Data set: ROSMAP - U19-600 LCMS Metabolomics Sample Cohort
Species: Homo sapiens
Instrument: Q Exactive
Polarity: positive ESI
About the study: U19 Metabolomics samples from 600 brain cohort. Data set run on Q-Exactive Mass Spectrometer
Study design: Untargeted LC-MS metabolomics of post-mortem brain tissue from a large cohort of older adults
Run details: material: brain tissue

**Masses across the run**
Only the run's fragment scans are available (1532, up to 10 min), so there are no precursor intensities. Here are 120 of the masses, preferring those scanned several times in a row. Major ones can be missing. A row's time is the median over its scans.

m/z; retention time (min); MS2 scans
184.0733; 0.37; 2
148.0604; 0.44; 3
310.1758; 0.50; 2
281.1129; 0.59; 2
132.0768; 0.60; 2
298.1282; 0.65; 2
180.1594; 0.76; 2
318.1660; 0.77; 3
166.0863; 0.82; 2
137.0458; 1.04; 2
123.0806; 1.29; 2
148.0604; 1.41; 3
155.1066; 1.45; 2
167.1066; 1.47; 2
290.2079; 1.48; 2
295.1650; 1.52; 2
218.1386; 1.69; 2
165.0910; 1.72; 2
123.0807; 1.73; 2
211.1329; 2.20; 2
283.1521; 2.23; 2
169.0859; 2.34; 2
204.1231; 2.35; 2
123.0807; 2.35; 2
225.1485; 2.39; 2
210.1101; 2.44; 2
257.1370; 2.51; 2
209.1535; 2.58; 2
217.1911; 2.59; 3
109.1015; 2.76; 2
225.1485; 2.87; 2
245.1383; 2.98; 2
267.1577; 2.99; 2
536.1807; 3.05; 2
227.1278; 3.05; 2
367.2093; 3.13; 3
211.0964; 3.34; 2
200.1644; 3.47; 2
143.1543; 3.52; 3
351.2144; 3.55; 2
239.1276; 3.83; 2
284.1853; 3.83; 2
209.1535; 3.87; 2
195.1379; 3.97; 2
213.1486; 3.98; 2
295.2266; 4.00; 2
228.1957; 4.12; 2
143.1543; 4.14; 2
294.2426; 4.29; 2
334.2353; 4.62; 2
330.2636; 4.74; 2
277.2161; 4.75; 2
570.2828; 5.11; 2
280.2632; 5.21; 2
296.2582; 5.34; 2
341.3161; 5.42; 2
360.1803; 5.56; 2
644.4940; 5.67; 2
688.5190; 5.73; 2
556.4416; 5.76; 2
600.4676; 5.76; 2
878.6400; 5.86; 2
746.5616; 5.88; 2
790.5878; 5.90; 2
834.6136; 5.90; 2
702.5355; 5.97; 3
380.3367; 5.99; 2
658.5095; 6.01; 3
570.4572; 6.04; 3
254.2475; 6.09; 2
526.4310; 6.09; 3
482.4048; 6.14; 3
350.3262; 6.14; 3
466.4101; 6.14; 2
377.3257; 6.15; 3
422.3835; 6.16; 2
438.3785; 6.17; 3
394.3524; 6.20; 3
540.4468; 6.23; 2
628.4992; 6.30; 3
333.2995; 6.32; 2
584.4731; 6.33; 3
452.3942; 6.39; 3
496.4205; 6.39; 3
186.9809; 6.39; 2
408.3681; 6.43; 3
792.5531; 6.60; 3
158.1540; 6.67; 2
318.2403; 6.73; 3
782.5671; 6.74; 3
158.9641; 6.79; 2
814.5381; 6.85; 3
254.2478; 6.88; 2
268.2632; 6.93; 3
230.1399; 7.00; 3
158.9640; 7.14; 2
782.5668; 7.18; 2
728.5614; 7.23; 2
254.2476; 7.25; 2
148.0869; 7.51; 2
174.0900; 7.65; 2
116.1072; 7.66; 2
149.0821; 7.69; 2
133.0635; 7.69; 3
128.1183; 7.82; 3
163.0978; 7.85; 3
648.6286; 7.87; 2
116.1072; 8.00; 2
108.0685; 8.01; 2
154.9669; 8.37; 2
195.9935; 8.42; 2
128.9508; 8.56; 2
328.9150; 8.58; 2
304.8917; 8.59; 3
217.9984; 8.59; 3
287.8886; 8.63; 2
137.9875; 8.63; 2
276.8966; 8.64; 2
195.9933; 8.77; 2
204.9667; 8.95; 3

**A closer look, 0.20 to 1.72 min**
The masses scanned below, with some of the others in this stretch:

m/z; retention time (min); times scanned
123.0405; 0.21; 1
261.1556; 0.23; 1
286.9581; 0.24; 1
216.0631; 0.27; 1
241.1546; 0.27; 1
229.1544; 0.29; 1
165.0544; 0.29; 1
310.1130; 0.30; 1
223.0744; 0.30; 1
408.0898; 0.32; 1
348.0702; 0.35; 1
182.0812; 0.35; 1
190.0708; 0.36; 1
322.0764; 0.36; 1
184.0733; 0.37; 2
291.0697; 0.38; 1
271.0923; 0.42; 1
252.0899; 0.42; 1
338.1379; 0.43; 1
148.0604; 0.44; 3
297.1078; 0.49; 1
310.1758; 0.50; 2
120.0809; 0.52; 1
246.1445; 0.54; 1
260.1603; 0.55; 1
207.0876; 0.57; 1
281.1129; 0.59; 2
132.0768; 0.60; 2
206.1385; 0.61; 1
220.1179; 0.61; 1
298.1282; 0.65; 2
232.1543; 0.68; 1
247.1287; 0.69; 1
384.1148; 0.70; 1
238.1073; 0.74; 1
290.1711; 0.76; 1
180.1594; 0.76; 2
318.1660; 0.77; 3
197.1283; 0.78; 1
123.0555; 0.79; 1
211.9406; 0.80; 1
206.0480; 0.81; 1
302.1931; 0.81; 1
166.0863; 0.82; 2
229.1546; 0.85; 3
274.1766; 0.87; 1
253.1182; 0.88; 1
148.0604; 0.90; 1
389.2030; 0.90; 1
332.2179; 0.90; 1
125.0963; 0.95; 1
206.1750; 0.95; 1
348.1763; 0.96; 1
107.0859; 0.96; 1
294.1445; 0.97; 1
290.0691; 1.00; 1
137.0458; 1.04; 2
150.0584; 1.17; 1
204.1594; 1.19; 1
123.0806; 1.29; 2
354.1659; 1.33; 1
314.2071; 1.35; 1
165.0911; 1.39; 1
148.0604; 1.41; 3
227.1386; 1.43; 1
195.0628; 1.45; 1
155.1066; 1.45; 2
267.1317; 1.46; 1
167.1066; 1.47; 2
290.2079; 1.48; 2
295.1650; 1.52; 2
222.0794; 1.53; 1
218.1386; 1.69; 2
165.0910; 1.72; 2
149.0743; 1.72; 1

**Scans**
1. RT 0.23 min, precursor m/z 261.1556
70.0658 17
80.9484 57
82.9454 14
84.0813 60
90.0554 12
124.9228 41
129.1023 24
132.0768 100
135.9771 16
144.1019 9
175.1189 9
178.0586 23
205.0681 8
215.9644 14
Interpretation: Ion formula probably C10H21N4O4+.
Peak formulas, by exact mass: 70.0658 = C4H8N+; 84.0813 = C5H10N+; 90.0554 = C3H8NO2+; 129.1023 = C6H13N2O+; 132.0768 = C4H10N3O2+; 144.1019 = C7H14NO2+; 175.1189 = C6H15N4O2+
Candidates for C10H20N4O4 [M+H]+, with the chance of each: glycylglycyllysine, NCCCCC(NC(=O)CNC(=O)CN)C(=O)O, p=0.08; Asparaginyl-Lysine, NCCCCC(NC(=O)C(N)CC(N)=O)C(=O)O, p=0.04; something else, p=0.88

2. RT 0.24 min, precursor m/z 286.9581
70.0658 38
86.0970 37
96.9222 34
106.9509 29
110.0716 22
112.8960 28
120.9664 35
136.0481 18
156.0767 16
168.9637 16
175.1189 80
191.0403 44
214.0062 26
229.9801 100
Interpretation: Fragments with one fitting formula: 86.0970 C5H12N+. Formula: undetermined. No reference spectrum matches.

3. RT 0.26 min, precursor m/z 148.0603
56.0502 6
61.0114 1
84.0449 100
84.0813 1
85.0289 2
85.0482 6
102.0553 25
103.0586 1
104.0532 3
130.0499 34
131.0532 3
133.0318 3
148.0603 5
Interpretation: glutamic acid, C5H9NO4, [M+H]+, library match (level 2). SMILES NC(CCC(=O)O)C(=O)O. Class: Organic acids and derivatives / Carboxylic acids and derivatives.
Peak formulas, by exact mass: 56.0502 = C3H6N+; 84.0449 = C4H6NO+; 85.0289 = C4H5O2+; 102.0553 = C4H8NO2+; 130.0499 = C5H8NO3+; 148.0603 = C5H10NO4+ (precursor)

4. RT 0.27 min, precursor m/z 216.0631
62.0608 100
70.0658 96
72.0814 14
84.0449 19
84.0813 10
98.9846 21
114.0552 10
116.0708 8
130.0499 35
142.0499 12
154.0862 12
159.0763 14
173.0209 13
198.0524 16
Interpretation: [M+H]+ of C5H14NO6P, probably glycerol-3-phosphoethanolamine, NCCOP(=O)(O)OCC(O)CO.
Peak formulas, by exact mass: 62.0608 = C2H8NO+; 70.0658 = C4H8N+; 72.0814 = C4H10N+; 84.0449 = C4H6NO+; 84.0813 = C5H10N+; 98.9846 = H4O4P+; 114.0552 = C5H8NO2+; 116.0708 = C5H10NO2+; 130.0499 = C5H8NO3+; 173.0209 = C3H10O6P+; 198.0524 = C5H13NO5P+
Candidates for C5H14NO6P [M+H]+, with the chance of each: glycerol-3-phosphoethanolamine, NCCOP(=O)(O)OCC(O)CO, p=0.86; something else, p=0.14

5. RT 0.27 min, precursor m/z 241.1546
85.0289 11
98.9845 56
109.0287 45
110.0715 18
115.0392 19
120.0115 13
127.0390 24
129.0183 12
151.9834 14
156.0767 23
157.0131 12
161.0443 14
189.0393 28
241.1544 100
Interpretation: Ion formula probably C12H21N2O3+. This scan alone may not settle the call.

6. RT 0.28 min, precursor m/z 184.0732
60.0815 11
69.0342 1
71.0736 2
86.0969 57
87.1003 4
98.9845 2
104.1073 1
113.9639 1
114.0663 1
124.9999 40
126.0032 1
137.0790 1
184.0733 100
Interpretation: Level 2: Phosphocholine | C5H15NO4P | [M]+ | C[N+](C)(C)CCOP(=O)(O)O. Class: Organic nitrogen compounds > Organonitrogen compounds.
Peak formulas, by exact mass: 60.0815 = C3H10N+ protonated trimethylamine; 86.0969 = C5H12N+; 98.9845 = H4O4P+; 104.1073 = C5H14NO+ choline; 124.9999 = C2H6O4P+; 184.0733 = C5H15NO4P+ (precursor)

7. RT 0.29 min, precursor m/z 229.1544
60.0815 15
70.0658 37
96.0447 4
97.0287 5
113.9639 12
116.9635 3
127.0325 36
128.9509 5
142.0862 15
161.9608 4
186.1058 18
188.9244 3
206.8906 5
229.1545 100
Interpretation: Ion formula probably C11H21N2O3+. This scan alone may not settle the call.

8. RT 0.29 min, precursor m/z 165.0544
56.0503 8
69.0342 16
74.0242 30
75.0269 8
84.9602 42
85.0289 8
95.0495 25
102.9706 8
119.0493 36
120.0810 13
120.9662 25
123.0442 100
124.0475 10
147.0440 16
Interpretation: Mass differences fit H2O to 147.0440, C2H2O to 123.0442, CH2O2 to 119.0493. Fragments with one fitting formula: 123.0442 C7H7O2+, 95.0495 C6H7O+, 85.0289 C4H5O2+. Formula: undetermined. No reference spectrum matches.

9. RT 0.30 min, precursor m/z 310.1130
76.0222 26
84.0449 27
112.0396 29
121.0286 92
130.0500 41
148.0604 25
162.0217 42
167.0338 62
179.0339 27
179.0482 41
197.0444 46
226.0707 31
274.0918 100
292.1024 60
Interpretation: Tentatively N-acetylneuraminate, CC(=O)NC1C(O)CC(O)(C(=O)O)OC1C(O)C(O)CO (C11H19NO9, [M+H]+). Class: Organooxygen compounds.
Peak formulas, by exact mass: 84.0449 = C4H6NO+; 112.0396 = C5H6NO2+; 121.0286 = C7H5O2+; 130.0500 = C5H8NO3+; 148.0604 = C5H10NO4+; 167.0338 = C8H7O4+; 179.0339 = C9H7O4+; 197.0444 = C9H9O5+; 226.0707 = C10H12NO5+; 274.0918 = C11H16NO7+; 292.1024 = C11H18NO8+
Candidates for C11H19NO9 [M+H]+, with the chance of each: N-acetylneuraminate, CC(=O)NC1C(O)CC(O)(C(=O)O)OC1C(O)C(O)CO, p=0.61; Aceneuramic acid, CC(=O)NC(C(O)CC(=O)C(=O)O)C(O)C(O)C(O)CO, p=0.08; CC(=O)NC(C(O)C(O)CO)C1OC(O)(C(=O)O)CC1O, p=0.04; CC(=O)NC1C(O)CC2(OC1C(O)C(O)CO)OC2(O)O, p=0.03; something else, p=0.24

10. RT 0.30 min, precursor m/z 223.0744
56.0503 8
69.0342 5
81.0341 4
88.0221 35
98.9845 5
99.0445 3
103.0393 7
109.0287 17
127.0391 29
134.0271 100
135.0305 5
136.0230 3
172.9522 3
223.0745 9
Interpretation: [M+H]+ of C7H14N2O4S, probably Cystathionine, NC(CCSCC(N)C(=O)O)C(=O)O. Class: Carboxylic acids and derivatives.
Peak formulas, by exact mass: 56.0503 = C3H6N+; 69.0342 = C4H5O+; 88.0221 = C3H6NS+; 103.0393 = C4H7O3+; 109.0287 = C6H5O2+; 127.0391 = C6H7O3+; 134.0271 = C4H8NO2S+; 223.0745 = C7H15N2O4S+ (precursor)
Candidates for C7H14N2O4S [M+H]+, with the chance of each: Cystathionine, NC(CCSCC(N)C(=O)O)C(=O)O, p=0.83; something else, p=0.17

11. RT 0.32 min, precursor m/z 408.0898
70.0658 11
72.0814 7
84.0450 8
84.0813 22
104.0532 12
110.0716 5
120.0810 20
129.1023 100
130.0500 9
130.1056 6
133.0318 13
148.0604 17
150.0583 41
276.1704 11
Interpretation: Fragments with one fitting formula: 148.0604 C5H10NO4+, 130.0500 C5H8NO3+, 129.1023 C6H13N2O+, 120.0810 C8H10N+, 110.0716 C5H8N3+, 84.0813 C5H10N+, 84.0450 C4H6NO+. Formula: undetermined. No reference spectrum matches.

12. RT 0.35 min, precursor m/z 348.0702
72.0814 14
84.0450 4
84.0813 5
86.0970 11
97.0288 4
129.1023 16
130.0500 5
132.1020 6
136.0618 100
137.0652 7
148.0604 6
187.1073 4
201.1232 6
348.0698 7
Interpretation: Elutes with scan 9, and together they fit one molecule, C11H19NO9, as [M+H]+ there and [M+K]+ here. Without that clue: Likely 3'-AMP, Nc1ncnc2c1ncn2C1OC(CO)C(OP(=O)(O)O)C1O or a close isomer (C10H14N5O7P, [M+H]+). Class: Purine nucleotides.
Peak formulas, by exact mass: 72.0814 = C4H10N+; 84.0813 = C5H10N+; 86.0970 = C5H12N+; 129.1023 = C6H13N2O+; 130.0500 = C5H8NO3+; 136.0618 = C5H6N5+; 148.0604 = C5H10NO4+; 348.0698 = C10H15N5O7P+ (precursor)

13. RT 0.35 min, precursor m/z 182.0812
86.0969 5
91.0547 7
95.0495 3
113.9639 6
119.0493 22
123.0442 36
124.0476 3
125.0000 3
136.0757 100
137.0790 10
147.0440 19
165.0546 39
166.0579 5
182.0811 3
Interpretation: Neutral formula C9H11NO3 ([M+H]+); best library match Tyrosine, SMILES Oc1ccc(CC(N)C(=O)O)cc1. Class: Organic acids and derivatives > Carboxylic acids and derivatives.
Peak formulas, by exact mass: 91.0547 = C7H7+; 95.0495 = C6H7O+; 119.0493 = C8H7O+; 123.0442 = C7H7O2+; 136.0757 = C8H10NO+; 147.0440 = C9H7O2+; 165.0546 = C9H9O3+; 182.0811 = C9H12NO3+ (precursor)

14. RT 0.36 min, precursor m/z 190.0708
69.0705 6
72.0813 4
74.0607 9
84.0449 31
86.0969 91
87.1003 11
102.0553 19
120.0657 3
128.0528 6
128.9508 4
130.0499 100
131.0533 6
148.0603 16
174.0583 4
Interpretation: Tentatively N-acetyl-dl-glutamic acid, CC(=O)NC(CCC(=O)O)C(=O)O (C7H11NO5, [M+H]+). Class: Carboxylic acids and derivatives.
Peak formulas, by exact mass: 69.0705 = C5H9+; 72.0813 = C4H10N+; 74.0607 = C3H8NO+; 84.0449 = C4H6NO+; 102.0553 = C4H8NO2+; 130.0499 = C5H8NO3+; 148.0603 = C5H10NO4+
Candidates for C7H11NO5 [M+H]+, with the chance of each: N-acetyl-dl-glutamic acid, CC(=O)NC(CCC(=O)O)C(=O)O, p=0.60; something else, p=0.40

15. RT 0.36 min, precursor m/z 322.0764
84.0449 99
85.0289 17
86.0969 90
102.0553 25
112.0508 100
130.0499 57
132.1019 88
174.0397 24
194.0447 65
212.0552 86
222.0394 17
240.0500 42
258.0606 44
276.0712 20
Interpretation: Ion C11H16NO10+, likely [M+H]+ of C11H15NO10; structure open. Class: Carboxylic acids and derivatives.
Peak formulas, by exact mass: 84.0449 = C4H6NO+; 85.0289 = C4H5O2+; 86.0969 = C5H12N+; 102.0553 = C4H8NO2+; 130.0499 = C5H8NO3+; 174.0397 = C6H8NO5+; 194.0447 = C9H8NO4+; 212.0552 = C9H10NO5+; 222.0394 = C10H8NO5+; 240.0500 = C10H10NO6+; 258.0606 = C10H12NO7+; 276.0712 = C10H14NO8+
Candidates for C11H15NO10 [M+H]+, with the chance of each: O=C(O)CCC(NC(=O)CC(O)(CC(=O)O)C(=O)O)C(=O)O, p=0.41; O=C(O)CCC(NC(=O)C(O)(CC(=O)O)CC(=O)O)C(=O)O, p=0.08; something else, p=0.51

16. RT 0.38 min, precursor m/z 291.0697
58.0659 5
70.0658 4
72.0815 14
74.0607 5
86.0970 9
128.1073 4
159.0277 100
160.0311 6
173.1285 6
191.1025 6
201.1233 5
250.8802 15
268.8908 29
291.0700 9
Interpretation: Tentatively Inosine, O=c1nc[nH]c2c1ncn2C1OC(CO)C(O)C1O (C10H12N4O5, [M+Na]+). Class: Purine nucleosides.
Peak formulas, by exact mass: 58.0659 = C3H8N+; 70.0658 = C4H8N+; 72.0815 = C4H10N+; 74.0607 = C3H8NO+; 159.0277 = C5H4N4NaO+; 291.0700 = C10H12N4NaO5+ (precursor)
Candidates for C10H12N4O5 [M+Na]+, with the chance of each: Inosine, O=c1nc[nH]c2c1ncn2C1OC(CO)C(O)C1O, p=0.58; O=C1N=CN=C2C1C=NN2C1OC(CO)C(O)C1O, p=0.04; something else, p=0.38

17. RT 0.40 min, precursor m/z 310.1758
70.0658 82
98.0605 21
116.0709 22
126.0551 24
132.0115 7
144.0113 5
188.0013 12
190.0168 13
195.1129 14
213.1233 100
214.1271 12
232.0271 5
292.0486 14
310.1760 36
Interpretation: Likely Pro-Pro-Pro, O=C(O)C1CCCN1C(=O)C1CCCN1C(=O)C1CCCN1 or a close isomer (C15H23N3O4, [M+H]+). Class: Polypeptides.
Peak formulas, by exact mass: 70.0658 = C4H8N+; 98.0605 = C5H8NO+; 116.0709 = C5H10NO2+; 126.0551 = C6H8NO2+; 195.1129 = C10H15N2O2+; 213.1233 = C10H17N2O3+; 310.1760 = C15H24N3O4+ (precursor)

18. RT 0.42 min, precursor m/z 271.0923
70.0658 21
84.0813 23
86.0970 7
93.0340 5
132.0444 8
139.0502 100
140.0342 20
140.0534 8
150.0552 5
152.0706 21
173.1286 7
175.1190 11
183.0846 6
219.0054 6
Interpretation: Ion C11H15N2O6+, likely [M+H]+ of C11H14N2O6; structure open.
Peak formulas, by exact mass: 70.0658 = C4H8N+; 84.0813 = C5H10N+; 86.0970 = C5H12N+; 93.0340 = C6H5O+; 132.0444 = C8H6NO+; 139.0502 = C6H7N2O2+; 140.0342 = C6H6NO3+; 150.0552 = C8H8NO2+; 152.0706 = C8H10NO2+
Candidates for C11H14N2O6 [M+H]+, with the chance of each: 1 Beta-ribofuranosylpyridin-4-one 3-carboxamide, NC(=O)c1cn(C2OC(CO)C(O)C2O)ccc1=O, p=0.13; something else, p=0.87

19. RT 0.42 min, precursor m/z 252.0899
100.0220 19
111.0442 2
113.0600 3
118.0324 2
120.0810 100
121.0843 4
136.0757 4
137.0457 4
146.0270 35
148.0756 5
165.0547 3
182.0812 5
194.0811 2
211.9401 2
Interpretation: Candidate ion formulas, none certain: C9H18NO5S+ 0.81. The first would be C9H17NO5S as [M+H]+. Under C9H18NO5S+: assigned product ions: 182.0812 C9H12NO3+, 148.0756 C9H10NO+, 146.0270 C5H8NO2S+, 120.0810 C8H10N+, 100.0220 C4H6NS+. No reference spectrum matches.

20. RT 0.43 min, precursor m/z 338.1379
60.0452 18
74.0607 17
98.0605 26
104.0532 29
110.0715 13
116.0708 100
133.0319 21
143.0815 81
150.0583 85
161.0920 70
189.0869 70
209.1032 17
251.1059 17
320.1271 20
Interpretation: Tentatively Ser-Thr-Met, CSCCC(NC(=O)C(NC(=O)C(N)CO)C(C)O)C(=O)O or a related isomer (C12H23N3O6S, [M+H]+). Class: Carboxylic acids and derivatives.
Peak formulas, by exact mass: 60.0452 = C2H6NO+; 74.0607 = C3H8NO+; 98.0605 = C5H8NO+; 104.0532 = C4H10NS+; 110.0715 = C5H8N3+; 116.0708 = C5H10NO2+; 133.0319 = C5H9O2S+; 143.0815 = C6H11N2O2+; 150.0583 = C5H12NO2S+; 161.0920 = C6H13N2O3+; 189.0869 = C7H13N2O4+; 209.1032 = C8H17O6+; 251.1059 = C9H19N2O4S+; 320.1271 = C12H22N3O5S+
Candidates for C12H23N3O6S [M+H]+, with the chance of each: Ser-Thr-Met, CSCCC(NC(=O)C(NC(=O)C(N)CO)C(C)O)C(=O)O, p=0.41; something else, p=0.59

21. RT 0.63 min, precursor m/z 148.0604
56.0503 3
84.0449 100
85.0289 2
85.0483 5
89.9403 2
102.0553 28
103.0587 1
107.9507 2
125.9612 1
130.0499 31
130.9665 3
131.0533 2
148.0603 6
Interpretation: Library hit: glutamic acid; C5H9NO4; [M+H]+; NC(CCC(=O)O)C(=O)O. Compound class: Organic acids and derivatives > Carboxylic acids and derivatives.
Peak formulas, by exact mass: 56.0503 = C3H6N+; 84.0449 = C4H6NO+; 85.0289 = C4H5O2+; 102.0553 = C4H8NO2+; 130.0499 = C5H8NO3+; 148.0603 = C5H10NO4+ (precursor)

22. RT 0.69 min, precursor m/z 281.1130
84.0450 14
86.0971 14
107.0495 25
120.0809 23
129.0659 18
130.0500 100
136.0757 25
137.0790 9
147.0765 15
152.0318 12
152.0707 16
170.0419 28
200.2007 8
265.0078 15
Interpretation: Ion C13H17N2O5+, likely [M+H]+ of C13H16N2O5; structure open. Class: Carboxylic acids and derivatives.
Peak formulas, by exact mass: 84.0450 = C4H6NO+; 86.0971 = C5H12N+; 107.0495 = C7H7O+; 120.0809 = C8H10N+; 129.0659 = C5H9N2O2+; 130.0500 = C5H8NO3+; 136.0757 = C8H10NO+; 147.0765 = C5H11N2O3+; 152.0707 = C8H10NO2+
Candidates for C13H16N2O5 [M+H]+, with the chance of each: 3-hydroxyphenylacetoylglutamine, NC(=O)CCC(NC(=O)Cc1cccc(O)c1)C(=O)O, p=0.24; NC(=O)CCC(NC(=O)Cc1ccc(O)cc1)C(=O)O (in silico), p=0.10; something else, p=0.66

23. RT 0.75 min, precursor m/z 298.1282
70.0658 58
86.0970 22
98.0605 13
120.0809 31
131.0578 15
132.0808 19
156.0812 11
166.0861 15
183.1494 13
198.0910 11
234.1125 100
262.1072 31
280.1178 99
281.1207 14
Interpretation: Ion C14H20NO6+, likely [M+H]+ of C14H19NO6; structure open.
Peak formulas, by exact mass: 70.0658 = C4H8N+; 86.0970 = C5H12N+; 98.0605 = C5H8NO+; 120.0809 = C8H10N+; 132.0808 = C9H10N+; 156.0812 = C11H10N+; 166.0861 = C9H12NO2+; 198.0910 = C13H12NO+; 234.1125 = C13H16NO3+; 262.1072 = C14H16NO4+; 280.1178 = C14H18NO5+
Candidates for C14H19NO6 [M+H]+, with the chance of each: O=C(O)C(Cc1ccccc1)NCC1(O)OCC(O)C1O, p=0.25; O=C(O)C(Cc1ccccc1)NCC(=O)C(O)C(O)CO, p=0.09; something else, p=0.66

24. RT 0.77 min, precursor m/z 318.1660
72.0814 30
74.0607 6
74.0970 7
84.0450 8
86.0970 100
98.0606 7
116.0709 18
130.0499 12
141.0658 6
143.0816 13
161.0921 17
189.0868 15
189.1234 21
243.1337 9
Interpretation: Ion C13H24N3O6+, likely [M+H]+ of C13H23N3O6; structure open.
Peak formulas, by exact mass: 72.0814 = C4H10N+; 74.0607 = C3H8NO+; 74.0970 = C4H12N+; 84.0450 = C4H6NO+; 86.0970 = C5H12N+; 98.0606 = C5H8NO+; 116.0709 = C5H10NO2+; 130.0499 = C5H8NO3+; 141.0658 = C6H9N2O2+; 143.0816 = C6H11N2O2+; 161.0921 = C6H13N2O3+; 189.0868 = C7H13N2O4+; 189.1234 = C8H17N2O3+; 243.1337 = C11H19N2O4+

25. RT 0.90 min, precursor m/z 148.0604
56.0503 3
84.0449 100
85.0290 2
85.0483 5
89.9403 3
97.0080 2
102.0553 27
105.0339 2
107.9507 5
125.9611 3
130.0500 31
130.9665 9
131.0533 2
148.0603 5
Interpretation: C5H9NO4, seen as [M+H]+. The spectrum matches glutamic acid, NC(CCC(=O)O)C(=O)O (MSI level 2). Class: Organic acids and derivatives > Carboxylic acids and derivatives.
Peak formulas, by exact mass: 56.0503 = C3H6N+; 84.0449 = C4H6NO+; 85.0290 = C4H5O2+; 102.0553 = C4H8NO2+; 130.0500 = C5H8NO3+; 148.0603 = C5H10NO4+ (precursor)

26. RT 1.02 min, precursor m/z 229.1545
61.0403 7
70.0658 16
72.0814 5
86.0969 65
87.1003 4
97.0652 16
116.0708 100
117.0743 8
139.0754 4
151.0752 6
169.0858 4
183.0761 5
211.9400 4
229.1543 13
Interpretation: [M+H]+ of C11H20N2O3. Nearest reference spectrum H-Ile-Pro-OH, CCC(C)C(N)C(=O)N1CCCC1C(=O)O; the fit is partial, so an isomer is as likely. Could also be Leucylproline (CC(C)CC(N)C(=O)N1CCCC1C(=O)O). Class: Organic acids and derivatives > Carboxylic acids and derivatives.
Peak formulas, by exact mass: 70.0658 = C4H8N+; 72.0814 = C4H10N+; 86.0969 = C5H12N+; 116.0708 = C5H10NO2+; 229.1543 = C11H21N2O3+ (precursor)

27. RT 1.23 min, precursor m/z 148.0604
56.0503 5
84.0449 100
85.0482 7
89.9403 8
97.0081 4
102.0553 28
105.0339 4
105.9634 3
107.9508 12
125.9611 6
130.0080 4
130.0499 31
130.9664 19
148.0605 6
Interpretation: C5H9NO4, seen as [M+H]+; assigned to glutamic acid, NC(CCC(=O)O)C(=O)O. Class: Carboxylic acids and derivatives.
Peak formulas, by exact mass: 56.0503 = C3H6N+; 84.0449 = C4H6NO+; 102.0553 = C4H8NO2+; 130.0499 = C5H8NO3+; 148.0605 = C5H10NO4+ (precursor)
Candidates for C5H9NO4 [M+H]+, with the chance of each: glutamic acid, NC(CCC(=O)O)C(=O)O, p=0.94; something else, p=0.06

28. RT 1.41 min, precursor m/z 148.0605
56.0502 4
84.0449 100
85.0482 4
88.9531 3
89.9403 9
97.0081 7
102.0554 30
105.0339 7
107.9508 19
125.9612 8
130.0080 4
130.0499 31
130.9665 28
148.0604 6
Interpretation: C5H9NO4, seen as [M+H]+; assigned to glutamic acid, NC(CCC(=O)O)C(=O)O. Class: Carboxylic acids and derivatives.
Peak formulas, by exact mass: 84.0449 = C4H6NO+; 102.0554 = C4H8NO2+; 130.0499 = C5H8NO3+; 148.0604 = C5H10NO4+ (precursor)
Candidates for C5H9NO4 [M+H]+, with the chance of each: glutamic acid, NC(CCC(=O)O)C(=O)O, p=0.94; something else, p=0.06

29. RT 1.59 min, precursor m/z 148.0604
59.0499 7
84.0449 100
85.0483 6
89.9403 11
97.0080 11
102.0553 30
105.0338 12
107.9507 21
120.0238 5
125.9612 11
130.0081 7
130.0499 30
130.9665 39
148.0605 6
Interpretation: C5H9NO4, seen as [M+H]+; assigned to glutamic acid, NC(CCC(=O)O)C(=O)O. Class: Carboxylic acids and derivatives.
Peak formulas, by exact mass: 59.0499 = C3H7O+; 84.0449 = C4H6NO+; 102.0553 = C4H8NO2+; 130.0499 = C5H8NO3+; 148.0605 = C5H10NO4+ (precursor)
Candidates for C5H9NO4 [M+H]+, with the chance of each: glutamic acid, NC(CCC(=O)O)C(=O)O, p=0.94; something else, p=0.06

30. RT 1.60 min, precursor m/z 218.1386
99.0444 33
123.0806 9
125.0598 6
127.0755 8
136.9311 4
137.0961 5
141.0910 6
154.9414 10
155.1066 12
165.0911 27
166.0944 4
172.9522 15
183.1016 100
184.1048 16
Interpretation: Ion C10H20NO4+, likely [M+NH4]+ of C10H16O4; structure open.
Peak formulas, by exact mass: 99.0444 = C5H7O2+; 123.0806 = C8H11O+; 125.0598 = C7H9O2+; 127.0755 = C7H11O2+; 137.0961 = C9H13O+; 141.0910 = C8H13O2+; 155.1066 = C9H15O2+; 165.0911 = C10H13O2+; 183.1016 = C10H15O3+
Candidates for C10H16O4 [M+NH4]+, with the chance of each: 6,9-dioxo-decanoic acid, CC(=O)CCC(=O)CCCCC(=O)O, p=0.17; something else, p=0.83

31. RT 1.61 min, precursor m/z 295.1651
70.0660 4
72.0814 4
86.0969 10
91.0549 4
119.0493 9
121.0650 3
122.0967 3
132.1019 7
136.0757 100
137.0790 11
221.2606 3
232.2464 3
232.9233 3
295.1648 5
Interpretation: H-Tyr-Leu-OH, CC(C)CC(NC(=O)C(N)Cc1ccc(O)cc1)C(=O)O or a close isomer (C15H22N2O4, [M+H]+). Class: Carboxylic acids and derivatives.
Peak formulas, by exact mass: 72.0814 = C4H10N+; 86.0969 = C5H12N+; 91.0549 = C7H7+; 119.0493 = C8H7O+; 132.1019 = C6H14NO2+; 136.0757 = C8H10NO+; 295.1648 = C15H23N2O4+ (precursor)
Candidates for C15H22N2O4 [M+H]+, with the chance of each: H-Tyr-Leu-OH, CC(C)CC(NC(=O)C(N)Cc1ccc(O)cc1)C(=O)O, p=0.20; H-Tyr-Ile-OH, CCC(C)C(NC(=O)C(N)Cc1ccc(O)cc1)C(=O)O, p=0.09; something else, p=0.71

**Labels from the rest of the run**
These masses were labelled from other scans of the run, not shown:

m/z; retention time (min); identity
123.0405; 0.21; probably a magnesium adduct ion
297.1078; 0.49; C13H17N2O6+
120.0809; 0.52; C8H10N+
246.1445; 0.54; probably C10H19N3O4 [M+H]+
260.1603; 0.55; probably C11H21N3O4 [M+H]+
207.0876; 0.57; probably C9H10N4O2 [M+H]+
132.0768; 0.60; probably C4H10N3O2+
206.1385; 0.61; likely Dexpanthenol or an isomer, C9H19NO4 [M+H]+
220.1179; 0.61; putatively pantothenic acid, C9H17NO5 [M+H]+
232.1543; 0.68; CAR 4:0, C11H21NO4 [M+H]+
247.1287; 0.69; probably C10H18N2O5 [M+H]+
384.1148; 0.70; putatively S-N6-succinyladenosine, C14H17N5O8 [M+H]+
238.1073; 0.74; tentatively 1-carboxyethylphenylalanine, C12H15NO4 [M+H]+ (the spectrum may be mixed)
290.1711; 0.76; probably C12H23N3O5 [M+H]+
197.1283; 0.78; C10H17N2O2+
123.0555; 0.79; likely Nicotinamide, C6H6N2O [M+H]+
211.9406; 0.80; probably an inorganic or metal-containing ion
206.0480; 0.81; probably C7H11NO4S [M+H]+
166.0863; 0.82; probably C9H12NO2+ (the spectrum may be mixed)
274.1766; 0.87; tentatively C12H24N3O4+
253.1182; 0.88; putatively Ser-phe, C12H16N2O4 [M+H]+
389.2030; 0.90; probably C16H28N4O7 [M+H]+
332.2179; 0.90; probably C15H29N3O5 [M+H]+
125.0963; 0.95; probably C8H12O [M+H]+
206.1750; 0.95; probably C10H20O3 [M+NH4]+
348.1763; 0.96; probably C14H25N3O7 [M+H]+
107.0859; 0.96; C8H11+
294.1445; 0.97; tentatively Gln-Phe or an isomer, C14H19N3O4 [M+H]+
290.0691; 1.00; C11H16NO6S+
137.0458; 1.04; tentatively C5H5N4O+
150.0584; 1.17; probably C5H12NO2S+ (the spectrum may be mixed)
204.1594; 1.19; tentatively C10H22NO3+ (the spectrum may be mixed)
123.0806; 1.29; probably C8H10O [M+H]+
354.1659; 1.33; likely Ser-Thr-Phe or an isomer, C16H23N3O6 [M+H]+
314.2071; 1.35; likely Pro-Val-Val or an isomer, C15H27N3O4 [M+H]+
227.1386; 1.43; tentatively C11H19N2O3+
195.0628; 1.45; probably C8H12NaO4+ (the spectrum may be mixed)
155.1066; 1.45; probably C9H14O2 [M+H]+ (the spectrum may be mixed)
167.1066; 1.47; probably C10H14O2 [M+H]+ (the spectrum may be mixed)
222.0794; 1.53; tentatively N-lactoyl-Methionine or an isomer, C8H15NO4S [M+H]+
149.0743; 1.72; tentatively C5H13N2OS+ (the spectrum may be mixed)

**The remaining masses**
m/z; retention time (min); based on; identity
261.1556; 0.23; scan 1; tentatively C10H21N4O4+
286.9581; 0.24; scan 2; unknown
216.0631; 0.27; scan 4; likely glycerol-3-phosphoethanolamine, C5H14NO6P [M+H]+
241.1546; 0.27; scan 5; tentatively C12H21N2O3+
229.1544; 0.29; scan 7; tentatively C11H21N2O3+
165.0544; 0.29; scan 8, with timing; probably [M+H-NH3]+ of the molecule that gives 182.0812 (putatively Tyrosine)
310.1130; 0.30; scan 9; tentatively N-acetylneuraminate, C11H19NO9 [M+H]+
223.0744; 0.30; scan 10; likely Cystathionine, C7H14N2O4S [M+H]+
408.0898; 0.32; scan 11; unknown
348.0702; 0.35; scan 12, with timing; likely 3'-AMP or an isomer, C10H14N5O7P [M+H]+, though it may just be [M+K]+ of the molecule that gives 310.1130 (tentatively N-acetylneuraminate)
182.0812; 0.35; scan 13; putatively Tyrosine, C9H11NO3 [M+H]+
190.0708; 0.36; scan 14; tentatively N-acetyl-dl-glutamic acid, C7H11NO5 [M+H]+
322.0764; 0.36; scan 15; probably C11H15NO10 [M+H]+
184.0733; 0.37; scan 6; putatively Phosphocholine, C5H15NO4P [M]+
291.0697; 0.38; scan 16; tentatively Inosine, C10H12N4O5 [M+Na]+
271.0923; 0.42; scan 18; probably C11H14N2O6 [M+H]+
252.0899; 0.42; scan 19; unknown
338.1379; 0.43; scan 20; tentatively Ser-Thr-Met or an isomer, C12H23N3O6S [M+H]+
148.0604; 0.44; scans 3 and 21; putatively glutamic acid, C5H9NO4 [M+H]+
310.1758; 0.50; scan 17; likely Pro-Pro-Pro or an isomer, C15H23N3O4 [M+H]+
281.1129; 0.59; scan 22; probably C13H16N2O5 [M+H]+
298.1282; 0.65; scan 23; probably C14H19NO6 [M+H]+
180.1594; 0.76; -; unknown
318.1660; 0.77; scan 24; probably C13H23N3O6 [M+H]+
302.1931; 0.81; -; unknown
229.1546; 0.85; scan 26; tentatively H-Ile-Pro-OH or an isomer, C11H20N2O3 [M+H]+
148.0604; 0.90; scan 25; putatively glutamic acid, C5H9NO4 [M+H]+
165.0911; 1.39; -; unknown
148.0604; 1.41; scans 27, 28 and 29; glutamic acid, C5H9NO4 [M+H]+
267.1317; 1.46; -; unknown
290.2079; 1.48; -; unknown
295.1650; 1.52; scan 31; H-Tyr-Leu-OH or an isomer, C15H22N2O4 [M+H]+
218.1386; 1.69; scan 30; probably C10H16O4 [M+NH4]+
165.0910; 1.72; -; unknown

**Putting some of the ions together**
- At 0.35 min, 2 masses probably come from one molecule, putatively Tyrosine (C9H11NO3): 182.0812 [M+H]+ and 165.0544 [M+H-NH3]+.